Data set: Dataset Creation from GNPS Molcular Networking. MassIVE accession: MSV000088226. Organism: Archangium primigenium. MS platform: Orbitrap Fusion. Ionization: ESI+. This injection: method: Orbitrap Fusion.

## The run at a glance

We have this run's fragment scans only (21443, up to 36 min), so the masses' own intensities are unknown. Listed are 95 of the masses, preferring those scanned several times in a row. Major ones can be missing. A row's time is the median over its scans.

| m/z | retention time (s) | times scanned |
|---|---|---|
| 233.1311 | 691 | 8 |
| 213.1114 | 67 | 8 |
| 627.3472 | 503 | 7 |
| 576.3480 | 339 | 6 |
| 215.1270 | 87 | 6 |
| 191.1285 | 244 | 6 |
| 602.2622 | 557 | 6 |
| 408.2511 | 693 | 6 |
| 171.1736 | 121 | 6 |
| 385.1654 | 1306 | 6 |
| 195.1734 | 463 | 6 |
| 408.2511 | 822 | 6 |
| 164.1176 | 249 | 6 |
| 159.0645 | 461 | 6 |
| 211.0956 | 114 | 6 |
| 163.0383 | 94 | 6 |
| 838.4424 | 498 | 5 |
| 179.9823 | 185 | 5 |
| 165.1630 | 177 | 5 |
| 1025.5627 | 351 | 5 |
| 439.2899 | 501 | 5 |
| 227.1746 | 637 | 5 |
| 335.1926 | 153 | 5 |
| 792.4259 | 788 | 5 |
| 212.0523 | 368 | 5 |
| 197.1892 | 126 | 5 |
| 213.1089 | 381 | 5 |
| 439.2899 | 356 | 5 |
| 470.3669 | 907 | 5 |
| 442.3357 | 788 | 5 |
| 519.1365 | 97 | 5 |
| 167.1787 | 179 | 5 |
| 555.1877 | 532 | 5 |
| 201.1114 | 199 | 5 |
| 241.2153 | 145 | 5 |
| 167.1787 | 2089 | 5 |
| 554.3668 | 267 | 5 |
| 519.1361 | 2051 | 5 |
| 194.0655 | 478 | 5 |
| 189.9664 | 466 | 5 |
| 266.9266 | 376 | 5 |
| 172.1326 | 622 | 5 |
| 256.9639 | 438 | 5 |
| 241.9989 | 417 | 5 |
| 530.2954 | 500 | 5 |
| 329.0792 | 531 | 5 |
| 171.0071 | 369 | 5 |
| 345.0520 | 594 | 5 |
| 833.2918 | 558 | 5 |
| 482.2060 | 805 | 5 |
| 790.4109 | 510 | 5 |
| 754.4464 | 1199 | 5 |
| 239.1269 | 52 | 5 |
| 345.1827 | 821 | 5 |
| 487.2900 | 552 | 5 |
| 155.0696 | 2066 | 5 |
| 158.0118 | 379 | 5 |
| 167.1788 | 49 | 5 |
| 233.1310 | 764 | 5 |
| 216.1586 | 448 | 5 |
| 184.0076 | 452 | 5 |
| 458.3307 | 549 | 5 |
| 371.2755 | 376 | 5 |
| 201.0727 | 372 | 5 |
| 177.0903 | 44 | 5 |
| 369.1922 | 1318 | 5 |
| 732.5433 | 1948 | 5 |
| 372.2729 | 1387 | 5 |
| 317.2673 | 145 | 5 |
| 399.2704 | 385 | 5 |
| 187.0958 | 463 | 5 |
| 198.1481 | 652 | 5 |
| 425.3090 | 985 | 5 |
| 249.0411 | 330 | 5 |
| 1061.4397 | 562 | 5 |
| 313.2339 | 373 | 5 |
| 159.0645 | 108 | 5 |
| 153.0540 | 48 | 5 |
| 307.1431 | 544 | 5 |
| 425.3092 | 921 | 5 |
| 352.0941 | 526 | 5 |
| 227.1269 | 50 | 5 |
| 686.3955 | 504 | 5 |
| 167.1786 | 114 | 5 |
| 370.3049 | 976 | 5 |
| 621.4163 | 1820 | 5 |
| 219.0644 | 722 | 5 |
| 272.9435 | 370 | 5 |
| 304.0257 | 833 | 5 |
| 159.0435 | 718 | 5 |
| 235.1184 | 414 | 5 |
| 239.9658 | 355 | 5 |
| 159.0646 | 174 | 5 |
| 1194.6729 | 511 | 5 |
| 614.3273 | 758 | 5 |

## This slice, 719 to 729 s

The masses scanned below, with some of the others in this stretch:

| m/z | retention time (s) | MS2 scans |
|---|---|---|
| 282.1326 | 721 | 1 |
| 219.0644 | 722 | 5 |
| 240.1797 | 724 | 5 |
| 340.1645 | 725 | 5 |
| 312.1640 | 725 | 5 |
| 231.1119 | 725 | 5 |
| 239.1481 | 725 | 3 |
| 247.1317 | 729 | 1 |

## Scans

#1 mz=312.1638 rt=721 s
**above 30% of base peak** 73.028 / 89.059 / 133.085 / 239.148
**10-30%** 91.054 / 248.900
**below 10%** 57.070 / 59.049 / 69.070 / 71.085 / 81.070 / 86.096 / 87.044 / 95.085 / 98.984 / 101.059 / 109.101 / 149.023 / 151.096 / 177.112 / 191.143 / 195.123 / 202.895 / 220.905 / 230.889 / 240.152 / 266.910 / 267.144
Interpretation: C12H26NO8+; most likely C12H22O8 as [M+NH4]+. No structure assigned. (p = 0.78).
Assigned peaks:
  57.070 C4H9+
  59.049 C3H7O+
  73.028 C3H5O2+
  89.059 C4H9O2+
  91.054 C7H7+
  101.059 C5H9O2+
  133.085 C6H13O3+
  177.112 C8H17O4+
  239.148 C10H23O6+ (loss of C2H3NO2)
Ranked candidates for C12H22O8 [M+NH4]+:
  O=COCCOCCOCCOCCOCCOC=O (in silico): 0.14
  O=C(O)CCOCCOCCOCCOCCC(=O)O: 0.07
  other: 0.79

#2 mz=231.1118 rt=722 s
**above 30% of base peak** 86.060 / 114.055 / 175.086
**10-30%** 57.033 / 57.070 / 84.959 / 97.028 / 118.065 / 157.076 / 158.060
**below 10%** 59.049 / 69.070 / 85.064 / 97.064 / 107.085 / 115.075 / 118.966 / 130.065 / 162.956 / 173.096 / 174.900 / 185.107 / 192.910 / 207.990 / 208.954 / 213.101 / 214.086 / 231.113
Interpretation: [M+H]+ of C13H14N2O2; a weak lead is N-[2-(1H-indol-3-yl)-2-oxoethyl]propanamide, CCC(=O)NCC(=O)c1c[nH]c2ccccc12 or something close to it. (p = 0.51).
Assigned peaks:
  57.033 C3H5O+
  57.070 C4H9+
  59.049 C3H7O+
  85.064 C5H9O+
  86.060 C4H8NO+
  97.028 C5H5O2+
  97.064 C6H9O+
  107.085 C8H11+
  114.055 C5H8NO2+
  115.075 C6H11O2+
  118.065 C8H8N+
  130.065 C9H8N+
  157.076 C10H9N2+ (loss of C3H6O2)
  158.060 C10H8NO+ (loss of C3H7NO)
  175.086 C10H11N2O+ (loss of C3H4O)
  185.107 C12H13N2+ (loss of CH2O2)
  213.101 C13H13N2O+ (loss of H2O)
  214.086 C13H12NO2+ (loss of NH3)
  231.113 C13H15N2O2+ (precursor)
Ranked candidates for C13H14N2O2 [M+H]+:
  N-[2-(1H-indol-3-yl)-2-oxoethyl]propanamide, CCC(=O)NCC(=O)c1c[nH]c2ccccc12: 0.26
  other: 0.74

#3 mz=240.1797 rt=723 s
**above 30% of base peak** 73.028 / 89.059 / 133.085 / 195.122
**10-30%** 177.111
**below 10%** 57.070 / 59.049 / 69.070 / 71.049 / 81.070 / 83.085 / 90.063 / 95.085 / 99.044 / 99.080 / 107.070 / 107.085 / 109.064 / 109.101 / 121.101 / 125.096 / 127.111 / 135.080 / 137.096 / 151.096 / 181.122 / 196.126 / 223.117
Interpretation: C10H26NO5+; most likely C10H22O5 as [M+NH4]+. No structure assigned. (p = 0.97).
Assigned peaks:
  57.070 C4H9+
  59.049 C3H7O+
  69.070 C5H9+
  71.049 C4H7O+
  73.028 C3H5O2+
  81.070 C6H9+
  89.059 C4H9O2+
  95.085 C7H11+
  99.044 C5H7O2+
  107.070 C4H11O3+
  107.085 C8H11+
  109.101 C8H13+
  121.101 C9H13+
  125.096 C8H13O+
  127.111 C8H15O+
  137.096 C9H13O+
  151.096 C6H15O4+ (loss of C4H11NO)
  177.111 C8H17O4+
  195.122 C8H19O5+ (loss of C2H7N)

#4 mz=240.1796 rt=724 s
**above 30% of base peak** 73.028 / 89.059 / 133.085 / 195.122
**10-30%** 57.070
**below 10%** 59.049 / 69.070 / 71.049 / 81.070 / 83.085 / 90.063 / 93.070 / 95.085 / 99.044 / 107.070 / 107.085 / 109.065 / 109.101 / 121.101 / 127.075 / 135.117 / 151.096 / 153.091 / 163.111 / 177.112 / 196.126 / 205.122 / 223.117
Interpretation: C10H26NO5+; most likely C10H22O5 as [M+NH4]+. No structure assigned. (p = 0.97).
Assigned peaks:
  57.070 C4H9+
  59.049 C3H7O+
  69.070 C5H9+
  71.049 C4H7O+
  73.028 C3H5O2+
  81.070 C6H9+
  83.085 C6H11+
  89.059 C4H9O2+
  93.070 C7H9+
  95.085 C7H11+
  99.044 C5H7O2+
  107.070 C4H11O3+
  107.085 C8H11+
  109.065 C7H9O+
  109.101 C8H13+
  121.101 C9H13+
  127.075 C7H11O2+
  151.096 C6H15O4+ (loss of C4H11NO)
  177.112 C8H17O4+
  195.122 C8H19O5+ (loss of C2H7N)

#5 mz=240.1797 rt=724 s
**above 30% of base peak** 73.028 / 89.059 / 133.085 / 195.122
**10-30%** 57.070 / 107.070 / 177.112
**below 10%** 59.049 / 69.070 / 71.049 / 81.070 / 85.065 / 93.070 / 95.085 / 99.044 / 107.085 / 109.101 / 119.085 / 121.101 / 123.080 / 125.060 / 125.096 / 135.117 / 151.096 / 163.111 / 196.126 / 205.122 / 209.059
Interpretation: C10H26NO5+; most likely C10H22O5 as [M+NH4]+. No structure assigned. (p = 0.97).
Assigned peaks:
  57.070 C4H9+
  59.049 C3H7O+
  69.070 C5H9+
  71.049 C4H7O+
  73.028 C3H5O2+
  81.070 C6H9+
  85.065 C5H9O+
  89.059 C4H9O2+
  93.070 C7H9+
  95.085 C7H11+
  99.044 C5H7O2+
  107.070 C4H11O3+
  107.085 C8H11+
  109.101 C8H13+
  119.085 C9H11+
  121.101 C9H13+
  123.080 C8H11O+
  125.096 C8H13O+
  151.096 C6H15O4+ (loss of C4H11NO)
  177.112 C8H17O4+
  195.122 C8H19O5+ (loss of C2H7N)

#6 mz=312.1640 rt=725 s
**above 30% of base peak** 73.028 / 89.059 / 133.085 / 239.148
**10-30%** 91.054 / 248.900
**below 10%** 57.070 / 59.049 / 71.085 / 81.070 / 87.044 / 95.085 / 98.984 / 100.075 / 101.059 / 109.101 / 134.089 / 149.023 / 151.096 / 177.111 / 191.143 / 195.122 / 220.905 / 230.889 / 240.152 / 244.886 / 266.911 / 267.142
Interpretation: C12H26NO8+; most likely C12H22O8 as [M+NH4]+. No structure assigned. (p = 0.77).
Assigned peaks:
  57.070 C4H9+
  59.049 C3H7O+
  73.028 C3H5O2+
  89.059 C4H9O2+
  91.054 C7H7+
  101.059 C5H9O2+
  109.101 C8H13+
  133.085 C6H13O3+
  149.023 C8H5O3+
  151.096 C6H15O4+
  177.111 C8H17O4+
  239.148 C10H23O6+ (loss of C2H3NO2)
  267.142 C11H23O7+ (loss of CH3NO)
Ranked candidates for C12H22O8 [M+NH4]+:
  O=COCCOCCOCCOCCOCCOC=O (in silico): 0.14
  O=C(O)CCOCCOCCOCCOCCC(=O)O: 0.07
  other: 0.79

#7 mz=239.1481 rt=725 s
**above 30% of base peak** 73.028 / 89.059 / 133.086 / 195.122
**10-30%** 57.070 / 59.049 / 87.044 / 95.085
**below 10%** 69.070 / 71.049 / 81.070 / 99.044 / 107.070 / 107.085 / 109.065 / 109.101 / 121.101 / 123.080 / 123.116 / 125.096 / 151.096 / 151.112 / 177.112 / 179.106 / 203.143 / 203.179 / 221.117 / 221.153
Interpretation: Ion formula C10H23O6+; adduct and structure open. (p = 1.00). Likely class: Organooxygen compounds. May be an in-source fragment.
Assigned peaks:
  57.070 C4H9+
  59.049 C3H7O+
  69.070 C5H9+
  71.049 C4H7O+
  73.028 C3H5O2+
  81.070 C6H9+
  87.044 C4H7O2+
  89.059 C4H9O2+
  95.085 C7H11+
  99.044 C5H7O2+
  107.070 C4H11O3+
  107.085 C8H11+
  109.065 C7H9O+
  109.101 C8H13+
  121.101 C9H13+
  123.080 C8H11O+
  123.116 C9H15+
  125.096 C8H13O+
  133.086 C6H13O3+
  151.096 C6H15O4+ (loss of C4H8O2)
  177.112 C8H17O4+ (loss of C2H6O2)
  195.122 C8H19O5+ (loss of C2H4O)

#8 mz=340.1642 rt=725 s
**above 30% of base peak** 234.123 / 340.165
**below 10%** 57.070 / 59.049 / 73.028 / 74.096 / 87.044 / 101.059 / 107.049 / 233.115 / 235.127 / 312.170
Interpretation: C19H22N3O3+; most likely C19H21N3O3 as [M+H]+. No structure assigned. (p = 0.78).
Assigned peaks:
  59.049 C3H7O+
  73.028 C3H5O2+
  87.044 C4H7O2+
  101.059 C5H9O2+
  107.049 C7H7O+
  233.115 C12H15N3O2+•
  234.123 C12H16N3O2+
  340.165 C19H22N3O3+ (precursor)

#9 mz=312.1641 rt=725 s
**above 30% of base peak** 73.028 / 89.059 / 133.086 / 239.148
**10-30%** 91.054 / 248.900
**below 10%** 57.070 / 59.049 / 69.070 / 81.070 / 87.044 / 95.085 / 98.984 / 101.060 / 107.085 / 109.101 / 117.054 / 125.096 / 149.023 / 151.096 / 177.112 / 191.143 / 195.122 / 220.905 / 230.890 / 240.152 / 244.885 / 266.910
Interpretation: C12H26NO8+; most likely C12H22O8 as [M+NH4]+. No structure assigned. (p = 0.77).
Assigned peaks:
  57.070 C4H9+
  59.049 C3H7O+
  73.028 C3H5O2+
  81.070 C6H9+
  87.044 C4H7O2+
  89.059 C4H9O2+
  91.054 C7H7+
  109.101 C8H13+
  133.086 C6H13O3+
  177.112 C8H17O4+
  239.148 C10H23O6+ (loss of C2H3NO2)
Ranked candidates for C12H22O8 [M+NH4]+:
  O=COCCOCCOCCOCCOCCOC=O (in silico): 0.14
  O=C(O)CCOCCOCCOCCOCCC(=O)O: 0.07
  other: 0.79

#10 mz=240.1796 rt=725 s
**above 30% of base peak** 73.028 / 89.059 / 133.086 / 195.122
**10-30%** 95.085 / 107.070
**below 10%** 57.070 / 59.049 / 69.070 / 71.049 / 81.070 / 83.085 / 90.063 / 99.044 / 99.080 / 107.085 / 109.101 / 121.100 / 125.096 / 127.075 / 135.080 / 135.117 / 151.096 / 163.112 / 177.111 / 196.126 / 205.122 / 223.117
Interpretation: C10H26NO5+; most likely C10H22O5 as [M+NH4]+. No structure assigned. (p = 0.97).
Assigned peaks:
  57.070 C4H9+
  59.049 C3H7O+
  69.070 C5H9+
  71.049 C4H7O+
  73.028 C3H5O2+
  81.070 C6H9+
  83.085 C6H11+
  89.059 C4H9O2+
  95.085 C7H11+
  99.044 C5H7O2+
  99.080 C6H11O+
  107.070 C4H11O3+
  107.085 C8H11+
  109.101 C8H13+
  121.100 C9H13+
  125.096 C8H13O+
  127.075 C7H11O2+
  151.096 C6H15O4+ (loss of C4H11NO)
  177.111 C8H17O4+
  195.122 C8H19O5+ (loss of C2H7N)

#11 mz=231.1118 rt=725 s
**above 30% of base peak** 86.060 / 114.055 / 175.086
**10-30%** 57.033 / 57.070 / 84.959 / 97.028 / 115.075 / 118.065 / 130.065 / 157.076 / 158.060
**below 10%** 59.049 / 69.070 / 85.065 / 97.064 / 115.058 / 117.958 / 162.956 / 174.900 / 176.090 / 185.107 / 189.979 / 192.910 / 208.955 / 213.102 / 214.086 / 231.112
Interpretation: [M+H]+ of C13H14N2O2; a weak lead is N-[2-(1H-indol-3-yl)-2-oxoethyl]propanamide, CCC(=O)NCC(=O)c1c[nH]c2ccccc12 or something close to it. (p = 0.51). Likely class: Indoles and derivatives.
Assigned peaks:
  57.033 C3H5O+
  57.070 C4H9+
  59.049 C3H7O+
  69.070 C5H9+
  85.065 C5H9O+
  86.060 C4H8NO+
  97.028 C5H5O2+
  97.064 C6H9O+
  114.055 C5H8NO2+
  115.075 C6H11O2+
  118.065 C8H8N+
  130.065 C9H8N+
  157.076 C10H9N2+ (loss of C3H6O2)
  158.060 C10H8NO+ (loss of C3H7NO)
  175.086 C10H11N2O+ (loss of C3H4O)
  185.107 C12H13N2+ (loss of CH2O2)
  213.102 C13H13N2O+ (loss of H2O)
  214.086 C13H12NO2+ (loss of NH3)
  231.112 C13H15N2O2+ (precursor)
Ranked candidates for C13H14N2O2 [M+H]+:
  N-[2-(1H-indol-3-yl)-2-oxoethyl]propanamide, CCC(=O)NCC(=O)c1c[nH]c2ccccc12: 0.27
  other: 0.73

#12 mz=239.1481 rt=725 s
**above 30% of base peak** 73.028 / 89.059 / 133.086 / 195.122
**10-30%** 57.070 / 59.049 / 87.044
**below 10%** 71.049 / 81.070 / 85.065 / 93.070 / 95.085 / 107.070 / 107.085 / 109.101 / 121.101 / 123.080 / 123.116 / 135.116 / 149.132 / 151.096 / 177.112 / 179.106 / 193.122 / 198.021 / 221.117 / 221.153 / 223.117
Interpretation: Ion formula C10H23O6+; adduct and structure open. May be an in-source fragment. (p = 1.00).
Assigned peaks:
  57.070 C4H9+
  59.049 C3H7O+
  71.049 C4H7O+
  73.028 C3H5O2+
  81.070 C6H9+
  85.065 C5H9O+
  87.044 C4H7O2+
  89.059 C4H9O2+
  93.070 C7H9+
  95.085 C7H11+
  107.070 C4H11O3+
  107.085 C8H11+
  109.101 C8H13+
  121.101 C9H13+
  123.080 C8H11O+
  123.116 C9H15+
  133.086 C6H13O3+
  151.096 C6H15O4+ (loss of C4H8O2)
  177.112 C8H17O4+ (loss of C2H6O2)
  195.122 C8H19O5+ (loss of C2H4O)
  223.117 C9H19O6+ (loss of CH4)

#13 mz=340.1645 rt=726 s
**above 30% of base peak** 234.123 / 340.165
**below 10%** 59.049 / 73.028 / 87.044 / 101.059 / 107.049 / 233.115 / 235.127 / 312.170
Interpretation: C19H22N3O3+; most likely C19H21N3O3 as [M+H]+. No structure assigned. (p = 0.78).
Assigned peaks:
  59.049 C3H7O+
  73.028 C3H5O2+
  87.044 C4H7O2+
  101.059 C5H9O2+
  107.049 C7H7O+
  233.115 C12H15N3O2+•
  234.123 C12H16N3O2+
  312.170 C18H22N3O2+ (loss of CO)
  340.165 C19H22N3O3+ (precursor)

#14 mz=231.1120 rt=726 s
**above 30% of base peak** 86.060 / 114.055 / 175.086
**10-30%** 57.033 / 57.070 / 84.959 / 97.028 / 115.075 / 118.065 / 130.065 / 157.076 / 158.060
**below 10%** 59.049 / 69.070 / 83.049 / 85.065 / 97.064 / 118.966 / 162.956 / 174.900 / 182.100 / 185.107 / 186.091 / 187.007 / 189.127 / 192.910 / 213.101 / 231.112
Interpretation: Ion formula C13H15N2O2+; adduct and structure open. (p = 1.00). Likely class: Indoles and derivatives.
Assigned peaks:
  57.033 C3H5O+
  57.070 C4H9+
  59.049 C3H7O+
  69.070 C5H9+
  83.049 C5H7O+
  85.065 C5H9O+
  86.060 C4H8NO+
  97.028 C5H5O2+
  97.064 C6H9O+
  114.055 C5H8NO2+
  115.075 C6H11O2+
  118.065 C8H8N+
  130.065 C9H8N+
  157.076 C10H9N2+ (loss of C3H6O2)
  158.060 C10H8NO+ (loss of C3H7NO)
  175.086 C10H11N2O+ (loss of C3H4O)
  185.107 C12H13N2+ (loss of CH2O2)
  186.091 C12H12NO+ (loss of CH3NO)
  213.101 C13H13N2O+ (loss of H2O)
  231.112 C13H15N2O2+ (precursor)

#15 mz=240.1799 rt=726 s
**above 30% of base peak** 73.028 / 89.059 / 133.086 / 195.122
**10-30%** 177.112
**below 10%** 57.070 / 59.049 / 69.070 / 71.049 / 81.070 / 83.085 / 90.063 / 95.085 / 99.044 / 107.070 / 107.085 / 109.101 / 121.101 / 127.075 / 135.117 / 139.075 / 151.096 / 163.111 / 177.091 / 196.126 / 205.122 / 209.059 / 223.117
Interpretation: C10H26NO5+; most likely C10H22O5 as [M+NH4]+. No structure assigned. (p = 0.97).
Assigned peaks:
  57.070 C4H9+
  59.049 C3H7O+
  69.070 C5H9+
  71.049 C4H7O+
  73.028 C3H5O2+
  81.070 C6H9+
  83.085 C6H11+
  89.059 C4H9O2+
  95.085 C7H11+
  99.044 C5H7O2+
  107.070 C4H11O3+
  107.085 C8H11+
  109.101 C8H13+
  121.101 C9H13+
  127.075 C7H11O2+
  151.096 C6H15O4+ (loss of C4H11NO)
  177.112 C8H17O4+
  195.122 C8H19O5+ (loss of C2H7N)

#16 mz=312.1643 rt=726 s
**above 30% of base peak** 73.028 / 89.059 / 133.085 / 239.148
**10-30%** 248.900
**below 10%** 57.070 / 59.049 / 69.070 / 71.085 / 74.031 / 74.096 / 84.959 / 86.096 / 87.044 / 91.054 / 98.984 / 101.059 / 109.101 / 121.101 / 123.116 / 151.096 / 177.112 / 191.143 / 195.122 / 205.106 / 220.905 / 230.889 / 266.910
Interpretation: C12H26NO8+; most likely C12H22O8 as [M+NH4]+. No structure assigned. (p = 0.77).
Assigned peaks:
  59.049 C3H7O+
  69.070 C5H9+
  73.028 C3H5O2+
  89.059 C4H9O2+
  91.054 C7H7+
  133.085 C6H13O3+
  177.112 C8H17O4+
  239.148 C10H23O6+ (loss of C2H3NO2)
Ranked candidates for C12H22O8 [M+NH4]+:
  O=COCCOCCOCCOCCOCCOC=O (in silico): 0.14
  O=C(O)CCOCCOCCOCCOCCC(=O)O: 0.07
  other: 0.79

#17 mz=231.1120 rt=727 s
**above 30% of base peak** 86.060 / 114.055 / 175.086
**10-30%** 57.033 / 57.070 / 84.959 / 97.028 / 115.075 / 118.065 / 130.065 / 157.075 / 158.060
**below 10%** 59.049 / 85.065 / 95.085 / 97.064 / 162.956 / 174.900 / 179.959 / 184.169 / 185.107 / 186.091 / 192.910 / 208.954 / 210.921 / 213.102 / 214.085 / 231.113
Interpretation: Ion formula C13H15N2O2+; adduct and structure open. (p = 1.00).
Assigned peaks:
  57.033 C3H5O+
  57.070 C4H9+
  59.049 C3H7O+
  85.065 C5H9O+
  86.060 C4H8NO+
  95.085 C7H11+
  97.028 C5H5O2+
  97.064 C6H9O+
  114.055 C5H8NO2+
  115.075 C6H11O2+
  118.065 C8H8N+
  130.065 C9H8N+
  157.075 C10H9N2+ (loss of C3H6O2)
  158.060 C10H8NO+ (loss of C3H7NO)
  175.086 C10H11N2O+ (loss of C3H4O)
  185.107 C12H13N2+ (loss of CH2O2)
  186.091 C12H12NO+ (loss of CH3NO)
  213.102 C13H13N2O+ (loss of H2O)
  214.085 C13H12NO2+ (loss of NH3)
  231.113 C13H15N2O2+ (precursor)

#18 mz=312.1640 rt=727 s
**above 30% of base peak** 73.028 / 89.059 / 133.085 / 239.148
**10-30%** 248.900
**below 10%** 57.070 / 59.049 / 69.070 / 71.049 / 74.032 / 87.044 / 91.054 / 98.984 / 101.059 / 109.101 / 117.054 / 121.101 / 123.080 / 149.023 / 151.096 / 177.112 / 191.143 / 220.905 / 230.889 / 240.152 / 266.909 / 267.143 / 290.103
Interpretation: C12H26NO8+; most likely C12H22O8 as [M+NH4]+. No structure assigned. (p = 0.78).
Assigned peaks:
  59.049 C3H7O+
  73.028 C3H5O2+
  89.059 C4H9O2+
  91.054 C7H7+
  109.101 C8H13+
  133.085 C6H13O3+
  149.023 C8H5O3+
  151.096 C6H15O4+
  177.112 C8H17O4+
  239.148 C10H23O6+ (loss of C2H3NO2)
Ranked candidates for C12H22O8 [M+NH4]+:
  O=COCCOCCOCCOCCOCCOC=O (in silico): 0.14
  O=C(O)CCOCCOCCOCCOCCC(=O)O: 0.07
  other: 0.79

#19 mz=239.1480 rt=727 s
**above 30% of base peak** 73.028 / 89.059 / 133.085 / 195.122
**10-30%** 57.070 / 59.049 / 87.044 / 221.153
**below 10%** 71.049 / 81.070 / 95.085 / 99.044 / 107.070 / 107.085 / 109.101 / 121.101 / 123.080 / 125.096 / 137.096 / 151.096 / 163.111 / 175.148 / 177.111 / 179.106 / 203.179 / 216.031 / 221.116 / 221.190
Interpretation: Ion formula C10H23O6+; adduct and structure open. May be an in-source fragment. (p = 1.00).
Assigned peaks:
  57.070 C4H9+
  59.049 C3H7O+
  71.049 C4H7O+
  73.028 C3H5O2+
  81.070 C6H9+
  87.044 C4H7O2+
  89.059 C4H9O2+
  95.085 C7H11+
  99.044 C5H7O2+
  107.070 C4H11O3+
  107.085 C8H11+
  109.101 C8H13+
  121.101 C9H13+
  123.080 C8H11O+
  125.096 C8H13O+
  133.085 C6H13O3+
  137.096 C9H13O+
  151.096 C6H15O4+ (loss of C4H8O2)
  177.111 C8H17O4+ (loss of C2H6O2)
  195.122 C8H19O5+ (loss of C2H4O)

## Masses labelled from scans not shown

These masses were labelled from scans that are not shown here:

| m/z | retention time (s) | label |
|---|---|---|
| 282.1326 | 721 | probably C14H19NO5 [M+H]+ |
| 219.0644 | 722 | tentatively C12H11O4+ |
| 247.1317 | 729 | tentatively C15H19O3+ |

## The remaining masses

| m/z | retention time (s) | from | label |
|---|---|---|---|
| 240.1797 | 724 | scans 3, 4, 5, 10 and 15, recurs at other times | probably C10H22O5 [M+NH4]+ (perhaps background, or a peak's tail) |
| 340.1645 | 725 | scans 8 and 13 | probably C19H21N3O3 [M+H]+ |
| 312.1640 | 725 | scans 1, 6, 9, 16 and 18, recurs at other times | probably C12H22O8 [M+NH4]+ (perhaps background, or a peak's tail) |
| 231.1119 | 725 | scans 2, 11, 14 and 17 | tentatively N-[2-(1H-indol-3-yl)-2-oxoethyl]propanamide or an isomer, C13H14N2O2 [M+H]+ |
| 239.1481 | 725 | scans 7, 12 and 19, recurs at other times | C10H23O6+ (perhaps background, or a peak's tail) |